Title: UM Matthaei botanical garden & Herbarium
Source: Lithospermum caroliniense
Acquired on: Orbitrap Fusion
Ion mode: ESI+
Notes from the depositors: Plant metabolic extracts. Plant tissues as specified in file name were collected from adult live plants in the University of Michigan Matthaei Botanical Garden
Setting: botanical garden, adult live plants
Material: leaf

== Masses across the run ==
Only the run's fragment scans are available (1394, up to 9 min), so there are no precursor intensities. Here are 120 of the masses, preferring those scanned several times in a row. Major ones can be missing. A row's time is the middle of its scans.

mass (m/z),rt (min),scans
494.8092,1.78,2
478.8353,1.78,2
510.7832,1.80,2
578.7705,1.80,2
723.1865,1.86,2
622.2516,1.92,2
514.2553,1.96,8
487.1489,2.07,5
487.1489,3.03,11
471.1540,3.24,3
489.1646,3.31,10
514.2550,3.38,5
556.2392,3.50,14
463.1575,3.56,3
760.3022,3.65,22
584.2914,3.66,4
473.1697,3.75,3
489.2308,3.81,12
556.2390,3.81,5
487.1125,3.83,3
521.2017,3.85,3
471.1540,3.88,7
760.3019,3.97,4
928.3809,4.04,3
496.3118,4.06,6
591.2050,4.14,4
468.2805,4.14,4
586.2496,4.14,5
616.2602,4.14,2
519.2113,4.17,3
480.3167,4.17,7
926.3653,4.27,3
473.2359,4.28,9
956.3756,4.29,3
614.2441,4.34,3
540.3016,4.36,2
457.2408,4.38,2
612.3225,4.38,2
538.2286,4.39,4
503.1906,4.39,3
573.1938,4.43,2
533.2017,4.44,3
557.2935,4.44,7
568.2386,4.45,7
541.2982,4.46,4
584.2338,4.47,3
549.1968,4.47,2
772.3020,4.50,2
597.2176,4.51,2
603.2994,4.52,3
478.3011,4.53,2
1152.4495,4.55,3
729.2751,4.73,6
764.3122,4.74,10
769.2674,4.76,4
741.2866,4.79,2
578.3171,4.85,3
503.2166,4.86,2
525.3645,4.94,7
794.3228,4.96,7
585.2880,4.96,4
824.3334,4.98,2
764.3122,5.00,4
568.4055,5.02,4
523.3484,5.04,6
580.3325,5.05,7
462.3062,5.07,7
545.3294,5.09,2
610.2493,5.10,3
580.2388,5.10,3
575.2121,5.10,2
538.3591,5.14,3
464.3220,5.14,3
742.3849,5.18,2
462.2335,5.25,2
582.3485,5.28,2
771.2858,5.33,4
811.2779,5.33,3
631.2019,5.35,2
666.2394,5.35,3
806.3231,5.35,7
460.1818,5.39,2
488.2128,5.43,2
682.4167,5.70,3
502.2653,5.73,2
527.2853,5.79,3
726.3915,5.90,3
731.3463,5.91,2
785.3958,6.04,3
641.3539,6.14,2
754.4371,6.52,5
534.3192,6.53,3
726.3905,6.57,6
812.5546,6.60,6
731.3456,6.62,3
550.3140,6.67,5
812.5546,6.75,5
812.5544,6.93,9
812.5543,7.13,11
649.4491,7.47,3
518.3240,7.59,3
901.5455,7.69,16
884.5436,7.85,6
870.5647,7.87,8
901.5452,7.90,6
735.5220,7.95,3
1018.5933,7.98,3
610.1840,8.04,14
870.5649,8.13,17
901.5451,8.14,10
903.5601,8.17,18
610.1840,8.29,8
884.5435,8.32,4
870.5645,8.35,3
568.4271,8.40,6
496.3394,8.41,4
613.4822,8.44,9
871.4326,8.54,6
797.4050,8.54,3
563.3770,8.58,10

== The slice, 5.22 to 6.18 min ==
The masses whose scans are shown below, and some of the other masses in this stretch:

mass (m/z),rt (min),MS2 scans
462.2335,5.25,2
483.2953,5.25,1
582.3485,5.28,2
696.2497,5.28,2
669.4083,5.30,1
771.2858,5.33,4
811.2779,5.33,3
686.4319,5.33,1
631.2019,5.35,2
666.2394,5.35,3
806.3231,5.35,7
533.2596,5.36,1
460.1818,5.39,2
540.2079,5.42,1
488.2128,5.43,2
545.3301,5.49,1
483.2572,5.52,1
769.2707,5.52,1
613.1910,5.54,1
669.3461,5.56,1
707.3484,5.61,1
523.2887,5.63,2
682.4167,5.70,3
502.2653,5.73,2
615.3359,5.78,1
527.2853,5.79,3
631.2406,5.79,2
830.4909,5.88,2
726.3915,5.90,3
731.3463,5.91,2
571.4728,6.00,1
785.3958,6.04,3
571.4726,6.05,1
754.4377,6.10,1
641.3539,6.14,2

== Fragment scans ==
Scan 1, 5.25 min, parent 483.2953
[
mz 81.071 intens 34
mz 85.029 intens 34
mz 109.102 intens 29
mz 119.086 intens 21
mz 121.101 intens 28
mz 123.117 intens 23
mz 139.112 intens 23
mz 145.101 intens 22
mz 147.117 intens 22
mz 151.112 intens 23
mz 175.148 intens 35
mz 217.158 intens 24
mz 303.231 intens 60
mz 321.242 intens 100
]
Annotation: Ion formula C26H43O8+; adduct and structure open.
Assigned peaks:
321.242: C20H33O3+
303.231: C20H31O2+
217.158: C15H21O+
175.148: C13H19+
151.112: C10H15O+
147.117: C11H15+
145.101: C11H13+
139.112: C9H15O+
123.117: C9H15+
121.101: C9H13+
119.086: C9H11+
109.102: C8H13+
85.029: C4H5O2+
81.071: C6H9+

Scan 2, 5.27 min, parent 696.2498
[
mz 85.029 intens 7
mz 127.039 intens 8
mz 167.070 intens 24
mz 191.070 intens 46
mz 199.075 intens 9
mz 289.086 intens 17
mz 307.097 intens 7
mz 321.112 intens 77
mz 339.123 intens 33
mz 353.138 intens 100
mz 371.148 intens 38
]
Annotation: Likely formula C32H38O16 ([M+NH4]+, ion C32H42NO16+).
Assigned peaks:
371.148: C21H23O6+
353.138: C21H21O5+
339.123: C20H19O5+
321.112: C20H17O4+
307.097: C19H15O4+
289.086: C19H13O3+
199.075: C13H11O2+
191.070: C11H11O3+
167.070: C9H11O3+
127.039: C6H7O3+
85.029: C4H5O2+

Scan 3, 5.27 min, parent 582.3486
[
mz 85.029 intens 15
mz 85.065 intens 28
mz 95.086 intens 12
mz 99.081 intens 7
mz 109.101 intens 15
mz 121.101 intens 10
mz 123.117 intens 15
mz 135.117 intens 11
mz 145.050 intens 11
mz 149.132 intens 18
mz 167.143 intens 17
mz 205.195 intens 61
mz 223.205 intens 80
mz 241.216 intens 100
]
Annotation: Likely formula C27H48O12 ([M+NH4]+, ion C27H52NO12+).
Assigned peaks:
241.216: C15H29O2+
223.205: C15H27O+
205.195: C15H25+
167.143: C11H19O+
149.132: C11H17+
145.050: C6H9O4+
135.117: C10H15+
123.117: C9H15+
121.101: C9H13+
109.101: C8H13+
99.081: C6H11O+
95.086: C7H11+
85.065: C5H9O+
85.029: C4H5O2+

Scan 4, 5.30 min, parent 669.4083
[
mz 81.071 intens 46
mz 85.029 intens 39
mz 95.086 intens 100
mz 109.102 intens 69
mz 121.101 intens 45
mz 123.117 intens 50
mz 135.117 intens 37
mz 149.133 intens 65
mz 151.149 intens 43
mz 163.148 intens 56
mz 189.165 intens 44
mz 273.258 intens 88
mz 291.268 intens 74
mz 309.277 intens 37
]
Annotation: Small ions: 163.148 C12H19+, 149.133 C11H17+, 135.117 C10H15+, 123.117 C9H15+, 121.101 C9H13+, 109.102 C8H13+, 95.086 C7H11+.

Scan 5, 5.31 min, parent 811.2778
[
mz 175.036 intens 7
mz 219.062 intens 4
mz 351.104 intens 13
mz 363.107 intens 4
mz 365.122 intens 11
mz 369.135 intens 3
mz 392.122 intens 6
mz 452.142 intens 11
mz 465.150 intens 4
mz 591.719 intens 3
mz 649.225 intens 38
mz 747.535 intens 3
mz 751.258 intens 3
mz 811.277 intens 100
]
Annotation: Likely formula C39H48O17 ([M+Na]+, ion C39H48NaO17+). This ion alone may not settle the call.
Assigned peaks:
811.277: C39H48NaO17+ precursor
751.258: C37H44NaO15+ (C2H4O2 lost)
649.225: C33H38NaO12+
365.122: C18H21O8+
363.107: C18H19O8+
219.062: C10H12NaO4+
175.036: C8H8NaO3+

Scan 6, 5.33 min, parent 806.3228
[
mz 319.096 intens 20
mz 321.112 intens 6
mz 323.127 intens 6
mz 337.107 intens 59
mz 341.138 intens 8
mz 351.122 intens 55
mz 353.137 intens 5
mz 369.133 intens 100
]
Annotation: Appears at about the same time as scan 5, and together they fit one molecule, C39H48O17, as [M+Na]+ there and [M+NH4]+ here. So this ion is probably C39H52NO17+.
Assigned peaks:
369.133: C21H21O6+
353.137: C21H21O5+
351.122: C21H19O5+
341.138: C20H21O5+
337.107: C20H17O5+
323.127: C20H19O4+
321.112: C20H17O4+
319.096: C20H15O4+

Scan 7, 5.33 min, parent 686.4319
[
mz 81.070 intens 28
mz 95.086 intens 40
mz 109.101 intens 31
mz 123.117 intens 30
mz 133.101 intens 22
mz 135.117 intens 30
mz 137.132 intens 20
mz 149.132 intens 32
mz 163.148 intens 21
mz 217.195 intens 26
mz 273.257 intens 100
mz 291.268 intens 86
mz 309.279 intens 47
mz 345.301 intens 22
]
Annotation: Likely formula C32H60O14 ([M+NH4]+, ion C32H64NO14+).
Assigned peaks:
345.301: C20H41O4+
309.279: C20H37O2+
291.268: C20H35O+
273.257: C20H33+
217.195: C16H25+
163.148: C12H19+
149.132: C11H17+
137.132: C10H17+
135.117: C10H15+
133.101: C10H13+
123.117: C9H15+
109.101: C8H13+
95.086: C7H11+
81.070: C6H9+

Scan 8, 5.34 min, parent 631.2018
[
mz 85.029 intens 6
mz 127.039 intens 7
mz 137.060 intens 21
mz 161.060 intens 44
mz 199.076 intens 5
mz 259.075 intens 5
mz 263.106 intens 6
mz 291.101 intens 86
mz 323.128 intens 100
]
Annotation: Ion formula C31H35O14+; adduct and structure open.
Assigned peaks:
323.128: C20H19O4+
291.101: C19H15O3+
263.106: C18H15O2+
259.075: C18H11O2+
199.076: C13H11O2+
161.060: C10H9O2+
137.060: C8H9O2+
127.039: C6H7O3+
85.029: C4H5O2+

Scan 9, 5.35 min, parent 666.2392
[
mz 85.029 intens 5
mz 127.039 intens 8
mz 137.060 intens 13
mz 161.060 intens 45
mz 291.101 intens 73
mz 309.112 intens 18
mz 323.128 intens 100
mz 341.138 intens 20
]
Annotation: Likely formula C31H36O15 ([M+NH4]+, ion C31H40NO15+). Likely class: 2-arylbenzofuran flavonoids.
Candidates for C31H36O15 [M+NH4]+, with the chance of each:
COc1cc(C2Oc3c(OC)cc(C=CCOC4OC(COC(=O)CC(=O)O)C(O)C(O)C4O)cc3C2COC(C)=O)ccc1O (in silico) 0.14
other 0.86
Assigned peaks:
341.138: C20H21O5+
323.128: C20H19O4+
309.112: C19H17O4+
291.101: C19H15O3+
161.060: C10H9O2+
137.060: C8H9O2+
127.039: C6H7O3+
85.029: C4H5O2+

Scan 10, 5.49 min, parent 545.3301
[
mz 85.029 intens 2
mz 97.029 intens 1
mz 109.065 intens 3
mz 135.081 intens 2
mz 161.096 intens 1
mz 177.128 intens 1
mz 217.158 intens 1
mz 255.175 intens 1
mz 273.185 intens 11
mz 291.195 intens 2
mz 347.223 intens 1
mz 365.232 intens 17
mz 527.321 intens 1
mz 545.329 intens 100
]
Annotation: Small ions: 97.029 C5H5O2+.

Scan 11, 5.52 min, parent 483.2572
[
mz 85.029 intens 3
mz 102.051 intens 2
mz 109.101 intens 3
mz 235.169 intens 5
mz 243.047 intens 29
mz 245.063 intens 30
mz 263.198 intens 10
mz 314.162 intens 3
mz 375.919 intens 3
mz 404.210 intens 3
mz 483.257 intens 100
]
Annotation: Ion formula probably C23H40NaO9+.
Assigned peaks:
483.257: C23H40NaO9+ precursor
263.198: C15H28NaO2+
245.063: C8H14NaO7+
243.047: C8H12NaO7+
235.169: C15H23O2+
109.101: C8H13+
85.029: C4H5O2+

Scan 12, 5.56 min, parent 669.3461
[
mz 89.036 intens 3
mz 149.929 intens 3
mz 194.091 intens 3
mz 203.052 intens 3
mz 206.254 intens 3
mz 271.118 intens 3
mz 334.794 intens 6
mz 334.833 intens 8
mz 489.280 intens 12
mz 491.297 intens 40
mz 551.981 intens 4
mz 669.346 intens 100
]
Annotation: Likely formula C32H54O13 ([M+Na]+, ion C32H54NaO13+). Likely class: Prenol lipids.
Candidates for C32H54O13 [M+Na]+, with the chance of each:
Lyciumoside VIII, C=CC(C)(CCC=C(C)CCC=C(C)C(O)CC=C(C)COC1OC(CO)C(O)C(O)C1O)OC1OC(CO)C(O)C(O)C1O 0.10
other 0.90
Assigned peaks:
669.346: C32H54NaO13+ precursor
491.297: C26H44NaO7+
271.118: C13H19O6+
203.052: C6H12NaO6+

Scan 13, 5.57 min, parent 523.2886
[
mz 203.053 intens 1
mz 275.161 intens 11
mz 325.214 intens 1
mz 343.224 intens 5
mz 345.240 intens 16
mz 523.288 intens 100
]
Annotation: Likely formula C26H44O9 ([M+Na]+, ion C26H44NaO9+). A better scan would help confirm this.
Assigned peaks:
523.288: C26H44NaO9+ precursor
345.240: C20H34NaO3+
343.224: C20H32NaO3+
325.214: C20H30NaO2+
275.161: C15H24NaO3+
203.053: C6H12NaO6+

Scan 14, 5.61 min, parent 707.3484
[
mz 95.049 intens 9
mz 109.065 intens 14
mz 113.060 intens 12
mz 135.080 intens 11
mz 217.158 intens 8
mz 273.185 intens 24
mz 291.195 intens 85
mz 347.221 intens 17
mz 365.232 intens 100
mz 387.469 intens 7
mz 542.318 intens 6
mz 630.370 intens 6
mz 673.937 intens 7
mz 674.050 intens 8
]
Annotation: Ion formula probably C33H55O16+.
Assigned peaks:
365.232: C21H33O5+
291.195: C18H27O3+
273.185: C18H25O2+
217.158: C15H21O+
135.080: C9H11O+
113.060: C6H9O2+
109.065: C7H9O+
95.049: C6H7O+

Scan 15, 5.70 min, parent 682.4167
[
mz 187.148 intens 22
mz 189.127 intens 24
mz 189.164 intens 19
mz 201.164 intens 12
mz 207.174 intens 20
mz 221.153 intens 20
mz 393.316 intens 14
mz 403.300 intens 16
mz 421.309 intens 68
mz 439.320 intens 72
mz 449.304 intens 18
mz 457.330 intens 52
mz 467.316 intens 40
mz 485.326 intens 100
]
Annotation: Likely formula C36H56O11 ([M+NH4]+, ion C36H60NO11+). Likely class: Prenol lipids.
Candidates for C36H56O11 [M+NH4]+, with the chance of each:
Ilexsaponin A1, CC1CCC2(C(=O)OC3OC(CO)C(O)C(O)C3O)CCC3(C)C(=CCC4C5(C)CCC(O)C(C)(C(=O)O)C5CCC43C)C2C1(C)O 0.09
CC1CCC2(C(=O)OC3OC(CO)C(O)C(O)C3O)CCC3(C)C(=CCC4C5(C)CC(O)C(O)C(C)(C=O)C5CCC43C)C2C1(C)O 0.06
other 0.85
Assigned peaks:
485.326: C30H45O5+
457.330: C29H45O4+
439.320: C29H43O3+
393.316: C28H41O+
221.153: C14H21O2+
207.174: C14H23O+
201.164: C15H21+
189.164: C14H21+
189.127: C13H17O+
187.148: C14H19+

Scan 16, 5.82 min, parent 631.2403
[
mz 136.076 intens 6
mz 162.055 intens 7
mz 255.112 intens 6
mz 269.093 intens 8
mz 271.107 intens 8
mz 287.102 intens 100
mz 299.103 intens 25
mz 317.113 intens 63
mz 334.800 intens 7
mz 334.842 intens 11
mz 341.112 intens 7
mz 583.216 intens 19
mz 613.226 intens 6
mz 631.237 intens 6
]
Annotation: Ion formula probably C32H39O13+. A better scan would help confirm this. Much of the strong signal is not assigned to this ion.

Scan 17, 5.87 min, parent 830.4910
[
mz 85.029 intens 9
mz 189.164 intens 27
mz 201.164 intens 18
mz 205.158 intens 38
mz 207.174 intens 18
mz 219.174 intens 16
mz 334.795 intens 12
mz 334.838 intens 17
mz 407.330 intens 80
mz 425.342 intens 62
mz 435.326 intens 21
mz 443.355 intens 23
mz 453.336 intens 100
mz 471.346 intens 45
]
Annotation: Ion formula C42H72NO15+; adduct and structure open. Likely class: Prenol lipids.
Assigned peaks:
471.346: C30H47O4+
453.336: C30H45O3+
443.355: C32H45N+•
435.326: C30H43O2+
425.342: C29H45O2+
407.330: C29H43O+
219.174: C15H23O+
207.174: C14H23O+
205.158: C14H21O+
201.164: C15H21+
189.164: C14H21+
85.029: C4H5O2+

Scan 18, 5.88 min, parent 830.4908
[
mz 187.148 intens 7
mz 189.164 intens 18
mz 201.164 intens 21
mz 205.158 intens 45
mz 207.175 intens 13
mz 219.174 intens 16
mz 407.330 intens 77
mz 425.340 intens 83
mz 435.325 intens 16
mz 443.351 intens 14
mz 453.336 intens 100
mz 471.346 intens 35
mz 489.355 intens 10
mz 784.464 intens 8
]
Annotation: Likely formula C42H68O15 ([M+NH4]+, ion C42H72NO15+). Likely class: Prenol lipids.
Candidates for C42H68O15 [M+NH4]+, with the chance of each:
CC1(C)CCC2(C(=O)OC3OC(CO)C(O)C(O)C3OC3OC(CO)C(O)C(O)C3O)CCC3(C)C(=CCC4C5(C)CC(O)C(O)C(C)(C)C5CCC43C)C2C1O 0.09
CC1CCC2(C(=O)OC3OC(COC4OC(CO)C(O)C(O)C4O)C(O)C(O)C3O)CCC3(C)C(=CCC4C5(C)CC(O)C(O)C(C)(C)C5CCC43C)C2C1(C)O (in silico) 0.05
other 0.86
Assigned peaks:
471.346: C30H47O4+
453.336: C30H45O3+
443.351: C29H47O3+
435.325: C30H43O2+
425.340: C29H45O2+
407.330: C29H43O+
219.174: C15H23O+
207.175: C14H23O+
205.158: C14H21O+
201.164: C15H21+
189.164: C14H21+
187.148: C14H19+

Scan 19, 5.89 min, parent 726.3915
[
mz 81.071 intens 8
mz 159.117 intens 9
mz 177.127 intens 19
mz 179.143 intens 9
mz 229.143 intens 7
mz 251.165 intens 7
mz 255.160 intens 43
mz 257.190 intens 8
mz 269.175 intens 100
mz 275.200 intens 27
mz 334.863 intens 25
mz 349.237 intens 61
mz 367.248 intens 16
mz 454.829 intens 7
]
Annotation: Candidate ion formulas, none certain: C33H60NO16+ 0.37.

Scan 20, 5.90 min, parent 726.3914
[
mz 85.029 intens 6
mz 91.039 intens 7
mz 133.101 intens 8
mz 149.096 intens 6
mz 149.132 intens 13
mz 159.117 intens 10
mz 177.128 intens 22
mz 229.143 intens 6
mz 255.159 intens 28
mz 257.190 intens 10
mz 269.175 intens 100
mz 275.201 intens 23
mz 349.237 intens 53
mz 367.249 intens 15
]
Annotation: Candidate ion formulas, none certain: C33H60NO16+ 0.64. If right, neutral C33H56O16, [M+NH4]+. Assuming C33H60NO16+: assigned product ions: 349.237 C21H33O4+, 275.201 C18H27O2+, 269.175 C15H25O4+, 257.190 C18H25O+, 255.159 C14H23O4+, 229.143 C12H21O4+, 177.128 C12H17O+, 159.117 C12H15+, 149.132 C11H17+, 149.096 C10H13O+, 133.101 C10H13+, 91.039 C3H7O3+, 85.029 C4H5O2+.

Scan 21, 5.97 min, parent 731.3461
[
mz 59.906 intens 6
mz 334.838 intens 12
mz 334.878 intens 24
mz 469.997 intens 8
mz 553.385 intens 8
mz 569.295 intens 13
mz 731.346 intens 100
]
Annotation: Ion formula probably C35H55O16+. This ion alone may not settle the call.

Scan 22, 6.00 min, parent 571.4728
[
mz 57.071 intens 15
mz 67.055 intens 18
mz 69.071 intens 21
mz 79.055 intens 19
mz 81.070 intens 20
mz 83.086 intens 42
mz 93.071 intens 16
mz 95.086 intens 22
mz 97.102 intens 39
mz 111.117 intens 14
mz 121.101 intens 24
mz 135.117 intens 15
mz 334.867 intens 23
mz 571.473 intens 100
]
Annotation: Ion formula probably C37H63O4+.
Assigned peaks:
571.473: C37H63O4+ precursor
135.117: C10H15+
121.101: C9H13+
111.117: C8H15+
97.102: C7H13+
95.086: C7H11+
93.071: C7H9+
83.086: C6H11+
81.070: C6H9+
79.055: C6H7+
69.071: C5H9+
67.055: C5H7+
57.071: C4H9+

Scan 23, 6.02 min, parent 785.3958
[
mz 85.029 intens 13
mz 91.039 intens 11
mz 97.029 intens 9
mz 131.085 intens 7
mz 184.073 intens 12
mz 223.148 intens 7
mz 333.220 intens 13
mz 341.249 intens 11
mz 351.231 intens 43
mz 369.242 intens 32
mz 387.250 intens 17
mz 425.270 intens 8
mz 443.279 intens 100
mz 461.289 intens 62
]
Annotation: Ion formula probably C39H61O16+.
Assigned peaks:
461.289: C27H41O6+
443.279: C27H39O5+
425.270: C27H37O4+
369.242: C24H33O3+
351.231: C24H31O2+
341.249: C23H33O2+
223.148: C17H19+
131.085: C10H11+
97.029: C5H5O2+
91.039: C3H7O3+
85.029: C4H5O2+

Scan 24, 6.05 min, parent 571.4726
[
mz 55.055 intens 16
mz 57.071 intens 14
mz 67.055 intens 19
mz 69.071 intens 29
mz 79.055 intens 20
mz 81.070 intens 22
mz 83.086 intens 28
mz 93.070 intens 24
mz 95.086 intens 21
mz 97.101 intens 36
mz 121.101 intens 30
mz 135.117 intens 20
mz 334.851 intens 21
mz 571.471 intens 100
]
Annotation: Ion formula probably C37H63O4+.
Assigned peaks:
571.471: C37H63O4+ precursor
135.117: C10H15+
121.101: C9H13+
97.101: C7H13+
95.086: C7H11+
93.070: C7H9+
83.086: C6H11+
81.070: C6H9+
79.055: C6H7+
69.071: C5H9+
67.055: C5H7+
57.071: C4H9+
55.055: C4H7+

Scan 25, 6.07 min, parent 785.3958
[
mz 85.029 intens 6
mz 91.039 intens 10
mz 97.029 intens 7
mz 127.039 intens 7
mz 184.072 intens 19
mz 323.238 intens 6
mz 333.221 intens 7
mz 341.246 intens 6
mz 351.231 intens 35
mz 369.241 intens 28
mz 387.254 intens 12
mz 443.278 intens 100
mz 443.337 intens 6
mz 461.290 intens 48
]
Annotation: Ion formula probably C39H61O16+. Likely class: Steroids and steroid derivatives.
Assigned peaks:
461.290: C27H41O6+
443.337: C25H47O6+
443.278: C27H39O5+
387.254: C24H35O4+
351.231: C24H31O2+
333.221: C24H29O+
323.238: C23H31O+
127.039: C6H7O3+
97.029: C5H5O2+
91.039: C3H7O3+
85.029: C4H5O2+

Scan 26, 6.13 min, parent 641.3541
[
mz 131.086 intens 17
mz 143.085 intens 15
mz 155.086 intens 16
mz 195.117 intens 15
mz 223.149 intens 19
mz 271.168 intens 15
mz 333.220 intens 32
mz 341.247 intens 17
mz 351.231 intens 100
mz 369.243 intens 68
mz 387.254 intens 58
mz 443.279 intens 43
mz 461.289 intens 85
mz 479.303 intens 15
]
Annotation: Ion formula probably C33H53O12+. A better scan would help confirm this.
Assigned peaks:
461.289: C27H41O6+
443.279: C27H39O5+
387.254: C24H35O4+
369.243: C24H33O3+
351.231: C24H31O2+
341.247: C23H33O2+
271.168: C18H23O2+
223.149: C17H19+
195.117: C15H15+
155.086: C12H11+
143.085: C11H11+
131.086: C10H11+

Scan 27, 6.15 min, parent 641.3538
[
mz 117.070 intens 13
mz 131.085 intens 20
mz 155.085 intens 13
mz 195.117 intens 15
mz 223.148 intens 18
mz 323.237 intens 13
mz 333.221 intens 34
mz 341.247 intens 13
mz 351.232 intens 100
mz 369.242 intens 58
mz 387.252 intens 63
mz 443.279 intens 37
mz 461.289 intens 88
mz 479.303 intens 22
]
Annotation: Ion formula probably C33H53O12+. Likely class: Steroids and steroid derivatives. A better scan would help confirm this.
Assigned peaks:
461.289: C27H41O6+
443.279: C27H39O5+
387.252: C24H35O4+
369.242: C24H33O3+
351.232: C24H31O2+
341.247: C23H33O2+
333.221: C24H29O+
323.237: C23H31O+
223.148: C17H19+
195.117: C15H15+
155.085: C12H11+
131.085: C10H11+
117.070: C9H9+

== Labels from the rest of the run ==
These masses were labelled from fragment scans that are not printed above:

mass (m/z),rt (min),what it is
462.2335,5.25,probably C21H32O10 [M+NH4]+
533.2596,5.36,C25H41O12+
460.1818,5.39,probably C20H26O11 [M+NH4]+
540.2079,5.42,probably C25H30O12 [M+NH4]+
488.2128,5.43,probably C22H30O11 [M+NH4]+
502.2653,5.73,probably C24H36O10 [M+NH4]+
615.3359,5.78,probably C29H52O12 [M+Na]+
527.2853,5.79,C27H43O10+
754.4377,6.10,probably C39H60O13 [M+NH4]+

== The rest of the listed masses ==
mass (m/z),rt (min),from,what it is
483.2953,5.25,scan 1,C26H43O8+
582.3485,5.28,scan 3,probably C27H48O12 [M+NH4]+
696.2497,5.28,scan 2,probably C32H38O16 [M+NH4]+
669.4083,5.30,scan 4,unassigned
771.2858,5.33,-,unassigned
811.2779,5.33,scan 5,probably C39H48O17 [M+Na]+
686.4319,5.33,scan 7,probably C32H60O14 [M+NH4]+
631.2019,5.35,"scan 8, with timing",probably [M+H-H2O]+ of the molecule that gives 666.2394 (C31H36O15)
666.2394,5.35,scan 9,probably C31H36O15 [M+NH4]+
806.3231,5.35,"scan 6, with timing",probably [M+NH4]+ of the molecule that gives 811.2779 (C39H48O17)
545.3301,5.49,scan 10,unassigned
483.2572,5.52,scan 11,tentatively C23H40NaO9+
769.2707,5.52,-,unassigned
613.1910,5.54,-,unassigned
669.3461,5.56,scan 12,probably C32H54O13 [M+Na]+
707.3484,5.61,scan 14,tentatively C33H55O16+
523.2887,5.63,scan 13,probably C26H44O9 [M+Na]+
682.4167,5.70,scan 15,probably C36H56O11 [M+NH4]+
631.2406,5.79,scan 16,tentatively C32H39O13+ (the spectrum may be mixed)
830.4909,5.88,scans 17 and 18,probably C42H68O15 [M+NH4]+
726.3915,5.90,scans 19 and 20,unassigned
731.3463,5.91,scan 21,tentatively C35H55O16+
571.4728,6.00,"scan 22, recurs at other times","tentatively C37H63O4+ (perhaps background, or a peak's tail)"
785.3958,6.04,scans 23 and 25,tentatively C39H61O16+
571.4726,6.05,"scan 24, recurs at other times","tentatively C37H63O4+ (perhaps background, or a peak's tail)"
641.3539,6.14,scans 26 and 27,tentatively C33H53O12+

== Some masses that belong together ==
- At 5.33 min, 2 masses probably come from one molecule, C39H48O17: 811.2779 [M+Na]+ and 806.3231 [M+NH4]+.
- At 5.35 min, 2 masses probably come from one molecule, C31H36O15: 666.2394 [M+NH4]+ and 631.2019 [M+H-H2O]+.